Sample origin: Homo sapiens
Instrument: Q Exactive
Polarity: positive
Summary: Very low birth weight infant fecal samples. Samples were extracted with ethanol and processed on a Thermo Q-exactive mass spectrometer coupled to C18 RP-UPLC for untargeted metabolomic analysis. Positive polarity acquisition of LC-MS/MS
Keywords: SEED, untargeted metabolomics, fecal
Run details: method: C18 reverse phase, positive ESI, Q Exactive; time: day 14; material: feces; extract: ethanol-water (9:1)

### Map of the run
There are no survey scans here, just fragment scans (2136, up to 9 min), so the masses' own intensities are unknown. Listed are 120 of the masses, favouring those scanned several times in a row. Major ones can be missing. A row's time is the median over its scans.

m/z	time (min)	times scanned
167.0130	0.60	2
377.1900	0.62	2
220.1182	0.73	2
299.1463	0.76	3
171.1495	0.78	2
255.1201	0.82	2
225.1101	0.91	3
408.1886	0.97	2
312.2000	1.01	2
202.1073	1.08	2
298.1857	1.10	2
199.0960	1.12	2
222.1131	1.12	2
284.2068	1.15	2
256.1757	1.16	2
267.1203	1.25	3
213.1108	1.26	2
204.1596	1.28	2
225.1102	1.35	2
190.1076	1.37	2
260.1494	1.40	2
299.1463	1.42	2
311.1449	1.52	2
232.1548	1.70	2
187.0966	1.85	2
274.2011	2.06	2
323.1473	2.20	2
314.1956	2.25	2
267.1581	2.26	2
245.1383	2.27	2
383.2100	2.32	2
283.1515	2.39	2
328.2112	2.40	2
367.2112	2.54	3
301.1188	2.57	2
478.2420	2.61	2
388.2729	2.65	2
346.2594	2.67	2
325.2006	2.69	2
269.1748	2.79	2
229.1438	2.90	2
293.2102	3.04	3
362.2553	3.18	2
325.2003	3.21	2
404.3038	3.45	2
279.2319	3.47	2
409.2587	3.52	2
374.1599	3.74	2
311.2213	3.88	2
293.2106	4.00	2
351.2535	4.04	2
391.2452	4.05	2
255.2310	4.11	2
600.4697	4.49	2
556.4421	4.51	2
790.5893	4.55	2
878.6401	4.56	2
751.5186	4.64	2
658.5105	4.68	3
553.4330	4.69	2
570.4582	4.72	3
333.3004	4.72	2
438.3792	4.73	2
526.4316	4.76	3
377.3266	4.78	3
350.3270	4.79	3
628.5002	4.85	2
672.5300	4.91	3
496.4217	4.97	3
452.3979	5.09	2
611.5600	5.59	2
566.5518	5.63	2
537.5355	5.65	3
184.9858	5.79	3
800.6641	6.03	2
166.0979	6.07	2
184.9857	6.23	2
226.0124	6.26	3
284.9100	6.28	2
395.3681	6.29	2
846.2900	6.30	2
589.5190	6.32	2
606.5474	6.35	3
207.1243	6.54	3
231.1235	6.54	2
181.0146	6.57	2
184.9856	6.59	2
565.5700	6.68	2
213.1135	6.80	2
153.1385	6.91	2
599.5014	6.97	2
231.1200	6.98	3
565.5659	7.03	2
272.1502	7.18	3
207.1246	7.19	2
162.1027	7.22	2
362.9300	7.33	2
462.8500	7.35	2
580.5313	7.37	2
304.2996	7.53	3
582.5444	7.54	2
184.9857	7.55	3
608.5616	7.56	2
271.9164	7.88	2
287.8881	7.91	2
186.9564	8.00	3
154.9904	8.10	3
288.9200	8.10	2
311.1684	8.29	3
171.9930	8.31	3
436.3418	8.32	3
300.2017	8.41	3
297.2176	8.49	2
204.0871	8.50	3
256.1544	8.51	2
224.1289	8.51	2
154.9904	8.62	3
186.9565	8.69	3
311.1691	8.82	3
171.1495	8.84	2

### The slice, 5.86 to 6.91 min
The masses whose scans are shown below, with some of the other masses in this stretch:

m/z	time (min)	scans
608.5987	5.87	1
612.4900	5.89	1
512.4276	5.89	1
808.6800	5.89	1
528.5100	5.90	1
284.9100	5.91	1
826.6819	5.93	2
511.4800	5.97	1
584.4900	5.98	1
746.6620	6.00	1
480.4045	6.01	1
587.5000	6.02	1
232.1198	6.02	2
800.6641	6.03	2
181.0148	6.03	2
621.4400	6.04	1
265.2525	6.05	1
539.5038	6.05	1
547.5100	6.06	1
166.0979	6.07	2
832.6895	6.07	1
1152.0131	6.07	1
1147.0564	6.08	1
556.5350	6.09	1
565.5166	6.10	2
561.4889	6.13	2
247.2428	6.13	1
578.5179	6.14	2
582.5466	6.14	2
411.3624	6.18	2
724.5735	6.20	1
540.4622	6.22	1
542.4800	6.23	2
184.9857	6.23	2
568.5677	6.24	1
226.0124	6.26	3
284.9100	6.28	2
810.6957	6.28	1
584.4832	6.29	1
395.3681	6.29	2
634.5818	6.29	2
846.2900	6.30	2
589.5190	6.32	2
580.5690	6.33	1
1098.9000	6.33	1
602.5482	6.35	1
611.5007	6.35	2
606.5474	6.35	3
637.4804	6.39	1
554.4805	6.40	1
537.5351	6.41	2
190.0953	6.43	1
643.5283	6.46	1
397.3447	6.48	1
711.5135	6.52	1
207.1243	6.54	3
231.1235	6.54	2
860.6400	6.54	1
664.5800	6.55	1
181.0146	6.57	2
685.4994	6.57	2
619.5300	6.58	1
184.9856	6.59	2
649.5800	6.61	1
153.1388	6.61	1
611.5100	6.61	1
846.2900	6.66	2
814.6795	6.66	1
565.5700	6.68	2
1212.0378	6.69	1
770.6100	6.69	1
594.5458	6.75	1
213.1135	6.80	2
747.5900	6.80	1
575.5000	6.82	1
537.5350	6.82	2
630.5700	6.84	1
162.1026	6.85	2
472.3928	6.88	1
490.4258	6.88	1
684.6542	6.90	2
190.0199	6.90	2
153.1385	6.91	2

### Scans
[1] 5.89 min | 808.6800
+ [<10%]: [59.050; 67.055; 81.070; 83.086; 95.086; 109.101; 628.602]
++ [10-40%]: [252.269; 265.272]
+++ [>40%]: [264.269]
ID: By mass alone: 109.101 C8H13+, 95.086 C7H11+, 81.070 C6H9+, 59.050 C3H7O+.

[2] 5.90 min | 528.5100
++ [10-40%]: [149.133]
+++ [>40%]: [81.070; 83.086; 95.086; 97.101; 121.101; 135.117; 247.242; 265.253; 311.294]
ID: By mass alone: 149.133 C11H17+, 135.117 C10H15+, 121.101 C9H13+, 97.101 C7H13+, 95.086 C7H11+, 83.086 C6H11+, 81.070 C6H9+.

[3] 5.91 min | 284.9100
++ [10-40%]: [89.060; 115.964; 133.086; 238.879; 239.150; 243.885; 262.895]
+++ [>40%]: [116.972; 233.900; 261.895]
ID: Likely inorganic or metal-containing ion.

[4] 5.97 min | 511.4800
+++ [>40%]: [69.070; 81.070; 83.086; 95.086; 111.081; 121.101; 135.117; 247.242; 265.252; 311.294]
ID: By mass alone: 135.117 C10H15+, 121.101 C9H13+, 95.086 C7H11+, 83.086 C6H11+, 81.070 C6H9+, 69.070 C5H9+.

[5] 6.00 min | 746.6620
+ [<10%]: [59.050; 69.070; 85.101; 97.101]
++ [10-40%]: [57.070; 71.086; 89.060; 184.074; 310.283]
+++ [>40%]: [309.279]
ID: Formula candidates: C47H88NO5+, score 0.32. By mass alone: 97.101 C7H13+, 89.060 C4H9O2+, 85.101 C6H13+, 71.086 C5H11+, 69.070 C5H9+, 59.050 C3H7O+, 57.070 C4H9+.

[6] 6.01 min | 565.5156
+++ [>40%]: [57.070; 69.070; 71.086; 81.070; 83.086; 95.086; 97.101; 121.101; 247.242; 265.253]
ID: Ion formula C36H69O4+; adduct and structure open.
Peaks: 265.253 C18H33O+; 247.242 C18H31+; 121.101 C9H13+; 97.101 C7H13+; 95.086 C7H11+; 83.086 C6H11+; 81.070 C6H9+; 71.086 C5H11+; 69.070 C5H9+; 57.070 C4H9+

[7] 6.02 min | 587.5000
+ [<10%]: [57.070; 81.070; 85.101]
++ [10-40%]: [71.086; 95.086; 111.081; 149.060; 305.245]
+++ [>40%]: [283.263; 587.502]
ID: Tentative composition C36H68NaO4+.
Peaks: 587.502 precursor; 305.245 C18H34NaO2+; 283.263 C18H35O2+; 149.060 C9H9O2+; 111.081 C7H11O+; 95.086 C7H11+; 81.070 C6H9+; 71.086 C5H11+; 57.070 C4H9+

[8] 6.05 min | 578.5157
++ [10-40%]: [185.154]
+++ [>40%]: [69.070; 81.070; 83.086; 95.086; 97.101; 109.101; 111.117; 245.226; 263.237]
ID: Tentative composition C34H69NNaO4+. Another ion of the same compound would help confirm this.
Peaks: 263.237 C18H31O+; 245.226 C18H29+; 185.154 C11H21O2+; 111.117 C8H15+; 109.101 C8H13+; 97.101 C7H13+; 95.086 C7H11+; 83.086 C6H11+; 81.070 C6H9+; 69.070 C5H9+

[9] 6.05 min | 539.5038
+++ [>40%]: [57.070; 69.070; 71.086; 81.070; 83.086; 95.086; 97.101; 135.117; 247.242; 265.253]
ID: Ion formula C34H67O4+; adduct and structure open.
Peaks: 265.253 C18H33O+; 247.242 C18H31+; 135.117 C10H15+; 97.101 C7H13+; 95.086 C7H11+; 83.086 C6H11+; 81.070 C6H9+; 71.086 C5H11+; 69.070 C5H9+; 57.070 C4H9+

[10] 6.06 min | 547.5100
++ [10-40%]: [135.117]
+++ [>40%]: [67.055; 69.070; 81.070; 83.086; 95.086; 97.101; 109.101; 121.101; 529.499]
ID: Tentative composition C36H67O3+. Another ion of the same compound would help confirm this.
Peaks: 529.499 C36H65O2+ (H2O lost); 135.117 C10H15+; 121.101 C9H13+; 109.101 C8H13+; 97.101 C7H13+; 95.086 C7H11+; 83.086 C6H11+; 81.070 C6H9+; 69.070 C5H9+; 67.055 C5H7+

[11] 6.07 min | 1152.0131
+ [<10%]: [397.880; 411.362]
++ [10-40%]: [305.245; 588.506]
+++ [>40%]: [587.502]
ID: Ion formula C72H136NaO8+; adduct and structure open. Another ion of the same compound would help confirm this. Much of the strong signal is not assigned to this ion.

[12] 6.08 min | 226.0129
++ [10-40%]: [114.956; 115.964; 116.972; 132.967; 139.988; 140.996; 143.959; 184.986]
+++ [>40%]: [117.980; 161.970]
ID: Likely inorganic or metal-containing ion.

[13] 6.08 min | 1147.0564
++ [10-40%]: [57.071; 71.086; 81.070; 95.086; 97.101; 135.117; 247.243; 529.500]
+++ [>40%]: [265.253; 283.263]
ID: [2M+NH4]+ of C36H68O4; a weak lead is 13-(9Z-octadecenoyloxy)-octadecanoate, CCCCCCCCC=CCCCCCCCC(=O)OC(CCCCC)CCCCCCCCCCCC(=O)O or something close to it. Likely class: Fatty Acyls. Another ion of the same compound would help confirm this.
Peaks: 283.263 C18H35O2+; 265.253 C18H33O+; 247.243 C18H31+; 135.117 C10H15+; 97.101 C7H13+; 95.086 C7H11+; 81.070 C6H9+; 71.086 C5H11+; 57.071 C4H9+

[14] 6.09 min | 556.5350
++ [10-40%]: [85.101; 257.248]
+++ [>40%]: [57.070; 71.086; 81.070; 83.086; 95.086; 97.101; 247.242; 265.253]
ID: [M+NH4]+ of C34H66O4; a weak lead is hexadecanoyl 6-hydroxyoctadecanoate, CCCCCCCCCCCCCCCC(=O)OC(=O)CCCCC(O)CCCCCCCCCCCC or something close to it. Likely class: Fatty Acyls.
Peaks: 265.253 C18H33O+; 257.248 C16H33O2+; 247.242 C18H31+; 97.101 C7H13+; 95.086 C7H11+; 85.101 C6H13+; 83.086 C6H11+; 81.070 C6H9+; 71.086 C5H11+; 57.070 C4H9+

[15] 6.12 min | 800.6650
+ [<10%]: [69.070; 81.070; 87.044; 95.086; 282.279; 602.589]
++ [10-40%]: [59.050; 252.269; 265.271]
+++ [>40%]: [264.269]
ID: Tentative composition C46H90NO9+.
Peaks: 602.589 C40H76NO2+; 282.279 C18H36NO+; 264.269 C18H34N+; 252.269 C17H34N+; 95.086 C7H11+; 87.044 C4H7O2+; 81.070 C6H9+; 69.070 C5H9+; 59.050 C3H7O+

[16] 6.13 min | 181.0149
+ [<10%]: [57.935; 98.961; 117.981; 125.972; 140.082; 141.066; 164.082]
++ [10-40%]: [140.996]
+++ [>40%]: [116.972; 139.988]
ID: Likely inorganic or metal-containing ion.

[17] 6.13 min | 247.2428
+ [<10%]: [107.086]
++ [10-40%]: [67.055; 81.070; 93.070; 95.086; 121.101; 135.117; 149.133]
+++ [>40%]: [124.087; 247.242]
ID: Ion formula C18H31+; adduct and structure open.
Candidates, with the chance of each: octadeca-7,9,12-trien-6-ol, CCCCCC=CCC=CC=CC(O)CCCCC as [M+H-H2O]+ 0.16; octadeca-9,12,15-trien-8-ol, CCC=CCC=CCC=CC(O)CCCCCCC as [M+H-H2O]+ 0.08; octadeca-3,6,9,12-tetraene, CCC=CCC=CCC=CCC=CCCCCC as [M+H]+ 0.06; something else 0.70
Peaks: 247.242 precursor; 149.133 C11H17+ (C7H14 lost); 135.117 C10H15+; 121.101 C9H13+; 107.086 C8H11+; 95.086 C7H11+; 93.070 C7H9+; 81.070 C6H9+; 67.055 C5H7+

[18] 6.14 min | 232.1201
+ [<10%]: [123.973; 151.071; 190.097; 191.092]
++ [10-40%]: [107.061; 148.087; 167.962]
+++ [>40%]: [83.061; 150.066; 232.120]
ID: Likely formula C11H13N5O ([M+H]+, ion C11H14N5O+).
Peaks: 232.120 precursor; 191.092 C9H11N4O+ (C2H3N lost); 190.097 C10H12N3O+ (CH2N2 lost); 150.066 C7H8N3O+ (C4H6N2 lost); 148.087 C8H10N3+ (C3H4N2O lost); 107.061 C6H7N2+; 83.061 C4H7N2+

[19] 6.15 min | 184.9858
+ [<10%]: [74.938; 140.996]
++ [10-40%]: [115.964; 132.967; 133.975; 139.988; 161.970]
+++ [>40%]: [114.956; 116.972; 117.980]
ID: Likely inorganic or metal-containing ion.

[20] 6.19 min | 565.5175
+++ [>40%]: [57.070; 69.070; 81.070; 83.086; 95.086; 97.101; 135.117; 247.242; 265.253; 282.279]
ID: Elutes with scan 13, and the two masses fit one molecule, C36H68O4, as [2M+NH4]+ there and [M+H]+ here. The ion is then C36H69O4+.
Peaks: 265.253 C18H33O+; 247.242 C18H31+; 135.117 C10H15+; 97.101 C7H13+; 95.086 C7H11+; 83.086 C6H11+; 81.070 C6H9+; 69.070 C5H9+; 57.070 C4H9+

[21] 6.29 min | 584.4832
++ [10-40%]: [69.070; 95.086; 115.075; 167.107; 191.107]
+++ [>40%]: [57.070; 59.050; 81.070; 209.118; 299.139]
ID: By mass alone: 95.086 C7H11+, 81.070 C6H9+, 69.070 C5H9+, 59.050 C3H7O+, 57.070 C4H9+.

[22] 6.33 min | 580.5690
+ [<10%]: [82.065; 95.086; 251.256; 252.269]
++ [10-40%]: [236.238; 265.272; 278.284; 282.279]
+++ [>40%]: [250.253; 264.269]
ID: Cer 37:1;O2, C37H73NO3, [M+H]+; ceramide by its class-specific fragments.
Peaks: 282.279 C18H36NO+; 278.284 C19H36N+; 264.269 C18H34N+; 252.269 C17H34N+; 250.253 C17H32N+; 236.238 C16H30N+; 95.086 C7H11+; 82.065 C5H8N+

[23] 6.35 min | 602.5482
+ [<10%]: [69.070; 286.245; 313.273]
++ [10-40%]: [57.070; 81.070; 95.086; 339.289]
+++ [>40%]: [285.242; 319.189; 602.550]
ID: Comes out with scan 22, and the two masses fit one molecule, C37H73NO3, as [M+H]+ there and [M+Na]+ here. Likely the lipid Cer 37:1;O2 (C37H73NO3, [M+Na]+). Another ion of the same compound would help confirm this.
Peaks: 602.550 precursor; 313.273 C19H37O3+; 285.242 C17H33O3+; 95.086 C7H11+; 81.070 C6H9+; 69.070 C5H9+; 57.070 C4H9+

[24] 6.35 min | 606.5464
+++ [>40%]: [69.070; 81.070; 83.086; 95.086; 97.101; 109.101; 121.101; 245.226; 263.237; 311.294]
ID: Likely formula C38H68O4 ([M+NH4]+, ion C38H72NO4+). Likely class: Fatty Acyls.
Peaks: 311.294 C20H39O2+; 263.237 C18H31O+; 245.226 C18H29+; 121.101 C9H13+; 109.101 C8H13+; 97.101 C7H13+; 95.086 C7H11+; 83.086 C6H11+; 81.070 C6H9+; 69.070 C5H9+

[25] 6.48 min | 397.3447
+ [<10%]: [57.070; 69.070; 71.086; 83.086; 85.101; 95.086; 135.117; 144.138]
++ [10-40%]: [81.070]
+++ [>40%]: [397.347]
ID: Ion formula C28H45O+; adduct and structure open.
Candidates for C28H44O [M+H]+, with the chance of each: campesta-3,5-dien-7-one, CC(C)C(C)CCC(C)C1CCC2C3C(=O)C=C4C=CCCC4(C)C3CCC12C 0.10; something else 0.90
Peaks: 397.347 precursor; 135.117 C10H15+; 95.086 C7H11+; 85.101 C6H13+; 83.086 C6H11+; 81.070 C6H9+; 71.086 C5H11+; 69.070 C5H9+; 57.070 C4H9+

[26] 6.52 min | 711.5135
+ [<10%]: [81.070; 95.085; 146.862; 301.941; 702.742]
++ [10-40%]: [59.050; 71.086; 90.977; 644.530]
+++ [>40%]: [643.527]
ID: By mass alone: 95.085 C7H11+, 81.070 C6H9+, 71.086 C5H11+, 59.050 C3H7O+.

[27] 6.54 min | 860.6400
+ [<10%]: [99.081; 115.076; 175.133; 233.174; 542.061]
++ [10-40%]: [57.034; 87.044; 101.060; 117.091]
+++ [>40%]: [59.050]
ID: By mass alone: 87.044 C4H7O2+, 59.050 C3H7O+, 57.034 C3H5O+.

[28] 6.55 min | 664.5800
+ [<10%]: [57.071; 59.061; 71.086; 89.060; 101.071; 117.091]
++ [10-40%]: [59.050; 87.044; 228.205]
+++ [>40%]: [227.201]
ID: By mass alone: 87.044 C4H7O2+, 71.086 C5H11+, 59.050 C3H7O+.

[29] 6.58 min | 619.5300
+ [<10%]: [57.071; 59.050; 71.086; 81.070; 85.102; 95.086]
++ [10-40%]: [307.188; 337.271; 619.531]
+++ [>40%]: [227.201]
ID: By mass alone: 71.086 C5H11+, 59.050 C3H7O+, 57.071 C4H9+.

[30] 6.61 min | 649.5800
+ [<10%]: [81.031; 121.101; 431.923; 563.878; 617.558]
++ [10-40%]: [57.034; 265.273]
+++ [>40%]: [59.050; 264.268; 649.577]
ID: By mass alone: 121.101 C9H13+, 59.050 C3H7O+, 57.034 C3H5O+.

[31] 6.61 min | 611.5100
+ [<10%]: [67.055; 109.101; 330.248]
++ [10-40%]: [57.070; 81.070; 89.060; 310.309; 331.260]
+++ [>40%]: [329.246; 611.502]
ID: By mass alone: 109.101 C8H13+, 89.060 C4H9O2+, 81.070 C6H9+, 67.055 C5H7+, 57.070 C4H9+. Commonly read as 89.060 (polyethylene glycol unit), though other structures fit.

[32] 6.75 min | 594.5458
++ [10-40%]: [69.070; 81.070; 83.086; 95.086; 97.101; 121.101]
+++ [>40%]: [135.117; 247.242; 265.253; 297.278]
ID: Likely formula C37H68O4 ([M+NH4]+, ion C37H72NO4+). Likely class: Fatty Acyls.
Candidates for C37H68O4 [M+NH4]+, with the chance of each: methyl (Z,12R)-12-[(Z)-octadec-9-enoyl]oxyoctadec-9-enoate, CCCCCCCCC=CCCCCCCCC(=O)OC(CC=CCCCCCCCC(=O)OC)CCCCCC 0.09; [(Z)-octadec-9-enoyl]oxymethyl (Z)-octadec-9-enoate, CCCCCCCCC=CCCCCCCCC(=O)OCOC(=O)CCCCCCCC=CCCCCCCCC 0.03; something else 0.88
Peaks: 297.278 C19H37O2+; 265.253 C18H33O+; 247.242 C18H31+; 135.117 C10H15+; 121.101 C9H13+; 97.101 C7H13+; 95.086 C7H11+; 83.086 C6H11+; 81.070 C6H9+; 69.070 C5H9+

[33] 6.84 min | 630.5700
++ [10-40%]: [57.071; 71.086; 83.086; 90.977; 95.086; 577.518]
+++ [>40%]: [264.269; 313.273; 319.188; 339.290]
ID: Ion formula C37H76NO6+; adduct and structure open. Likely class: Glycerolipids.
Peaks: 577.518 C37H69O4+ (2 H2O + NH3 lost); 339.290 C21H39O3+; 313.273 C19H37O3+; 264.269 C18H34N+; 95.086 C7H11+; 83.086 C6H11+; 71.086 C5H11+; 57.071 C4H9+

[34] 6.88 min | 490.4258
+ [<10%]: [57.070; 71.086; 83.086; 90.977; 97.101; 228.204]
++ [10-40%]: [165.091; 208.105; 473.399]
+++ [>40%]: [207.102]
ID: Formula C31H52O3, ion [M+NH4]+. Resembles alpha-TOCHOPHERYL ACETATE (CC(=O)Oc1c(C)c(C)c2c(c1C)CCC(C)(CCCC(C)CCCC(C)CCCC(C)C)O2) but not peak for peak; possibly an isomer. The spectrum does not place double bonds or branches. (Prenol lipids).
Peaks: 207.102 C12H15O3+; 165.091 C10H13O2+; 97.101 C7H13+; 83.086 C6H11+; 71.086 C5H11+; 57.070 C4H9+

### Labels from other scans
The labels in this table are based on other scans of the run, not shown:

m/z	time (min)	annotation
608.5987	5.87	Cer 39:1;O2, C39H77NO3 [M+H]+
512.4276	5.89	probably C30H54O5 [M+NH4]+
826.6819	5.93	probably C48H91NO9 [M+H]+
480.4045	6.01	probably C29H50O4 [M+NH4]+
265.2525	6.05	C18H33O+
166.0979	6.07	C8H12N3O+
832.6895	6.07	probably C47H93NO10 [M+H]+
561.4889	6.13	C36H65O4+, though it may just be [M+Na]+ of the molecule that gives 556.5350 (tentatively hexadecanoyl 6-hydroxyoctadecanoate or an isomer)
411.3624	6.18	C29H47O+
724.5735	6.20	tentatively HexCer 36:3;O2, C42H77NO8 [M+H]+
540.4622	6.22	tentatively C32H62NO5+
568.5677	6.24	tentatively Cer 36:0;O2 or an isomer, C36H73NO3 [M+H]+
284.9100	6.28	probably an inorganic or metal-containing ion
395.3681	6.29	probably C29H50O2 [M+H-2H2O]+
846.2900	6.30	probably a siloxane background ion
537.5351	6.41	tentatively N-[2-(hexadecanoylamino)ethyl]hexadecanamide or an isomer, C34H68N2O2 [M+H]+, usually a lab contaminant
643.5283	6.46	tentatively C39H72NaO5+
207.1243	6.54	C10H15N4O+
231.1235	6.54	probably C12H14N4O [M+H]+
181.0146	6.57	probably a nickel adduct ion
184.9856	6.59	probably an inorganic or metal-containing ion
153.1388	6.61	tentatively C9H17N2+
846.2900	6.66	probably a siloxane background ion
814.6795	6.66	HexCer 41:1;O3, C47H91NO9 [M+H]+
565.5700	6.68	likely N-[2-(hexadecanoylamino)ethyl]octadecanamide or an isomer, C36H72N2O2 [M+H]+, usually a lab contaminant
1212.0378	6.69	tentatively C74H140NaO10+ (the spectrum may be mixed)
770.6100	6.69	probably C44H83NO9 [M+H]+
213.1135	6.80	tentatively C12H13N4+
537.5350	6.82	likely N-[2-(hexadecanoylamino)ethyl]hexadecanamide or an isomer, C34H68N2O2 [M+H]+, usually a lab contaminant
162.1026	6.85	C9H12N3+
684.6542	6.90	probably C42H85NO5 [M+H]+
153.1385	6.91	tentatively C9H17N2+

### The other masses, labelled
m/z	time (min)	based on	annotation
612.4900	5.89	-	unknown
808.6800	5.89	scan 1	unknown
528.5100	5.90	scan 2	unknown
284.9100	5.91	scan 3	probably an inorganic or metal-containing ion
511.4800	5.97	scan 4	unknown
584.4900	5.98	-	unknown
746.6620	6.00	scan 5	unknown
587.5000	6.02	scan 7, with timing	probably [M+Na]+ of the molecule that gives 1147.0564 (tentatively 13-(9Z-octadecenoyloxy)-octadecanoate or an isomer)
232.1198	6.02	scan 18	probably C11H13N5O [M+H]+
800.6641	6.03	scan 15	tentatively C46H90NO9+
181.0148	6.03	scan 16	probably an inorganic or metal-containing ion
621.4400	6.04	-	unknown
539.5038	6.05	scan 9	C34H67O4+
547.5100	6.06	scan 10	tentatively C36H67O3+
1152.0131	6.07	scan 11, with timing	probably [2M+Na]+ of the molecule that gives 1147.0564 (tentatively 13-(9Z-octadecenoyloxy)-octadecanoate or an isomer)
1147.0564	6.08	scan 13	tentatively 13-(9Z-octadecenoyloxy)-octadecanoate or an isomer, C36H68O4 [2M+NH4]+
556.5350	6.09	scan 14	tentatively hexadecanoyl 6-hydroxyoctadecanoate or an isomer, C34H66O4 [M+NH4]+
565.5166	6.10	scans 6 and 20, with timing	probably [M+H]+ of the molecule that gives 1147.0564 (tentatively 13-(9Z-octadecenoyloxy)-octadecanoate or an isomer)
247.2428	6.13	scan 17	C18H31+
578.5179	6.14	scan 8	tentatively C34H69NNaO4+
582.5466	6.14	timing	probably [M+NH4]+ of the molecule that gives 1147.0564 (tentatively 13-(9Z-octadecenoyloxy)-octadecanoate or an isomer)
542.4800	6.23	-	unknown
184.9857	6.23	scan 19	probably an inorganic or metal-containing ion
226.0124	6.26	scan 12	probably an inorganic or metal-containing ion
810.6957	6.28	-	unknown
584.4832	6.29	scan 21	unknown
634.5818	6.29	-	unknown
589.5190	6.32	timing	probably [M+H]+ of the molecule that gives 606.5474 (C38H68O4)
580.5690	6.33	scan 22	Cer 37:1;O2, C37H73NO3 [M+H]+
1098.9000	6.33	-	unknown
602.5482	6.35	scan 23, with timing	probably [M+Na]+ of the molecule that gives 580.5690 (Cer 37:1;O2)
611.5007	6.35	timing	probably [M+Na]+ of the molecule that gives 606.5474 (C38H68O4)
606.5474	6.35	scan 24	probably C38H68O4 [M+NH4]+
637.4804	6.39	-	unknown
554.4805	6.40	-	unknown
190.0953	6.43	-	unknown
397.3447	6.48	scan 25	C28H45O+
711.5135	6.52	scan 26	unknown
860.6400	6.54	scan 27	unknown
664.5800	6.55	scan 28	unknown
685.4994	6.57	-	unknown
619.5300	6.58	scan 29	unknown
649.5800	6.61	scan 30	unknown
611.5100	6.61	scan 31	unknown
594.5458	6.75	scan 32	probably C37H68O4 [M+NH4]+
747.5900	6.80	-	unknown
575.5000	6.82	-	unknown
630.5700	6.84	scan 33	C37H76NO6+
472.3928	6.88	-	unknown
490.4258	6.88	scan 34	tentatively alpha-TOCHOPHERYL ACETATE or an isomer, C31H52O3 [M+NH4]+
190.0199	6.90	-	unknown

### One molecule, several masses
- At 6.08 min, 5 masses probably come from one molecule, tentatively 13-(9Z-octadecenoyloxy)-octadecanoate or an isomer (C36H68O4): 1147.0564 [2M+NH4]+, 565.5166 [M+H]+, 587.5000 [M+Na]+, 582.5466 [M+NH4]+ and 1152.0131 [2M+Na]+.
- At 6.33 min, 2 masses probably come from one molecule, Cer 37:1;O2 (C37H73NO3): 580.5690 [M+H]+ and 602.5482 [M+Na]+.
- At 6.35 min, 3 masses probably come from one molecule, C38H68O4: 606.5474 [M+NH4]+, 589.5190 [M+H]+ and 611.5007 [M+Na]+.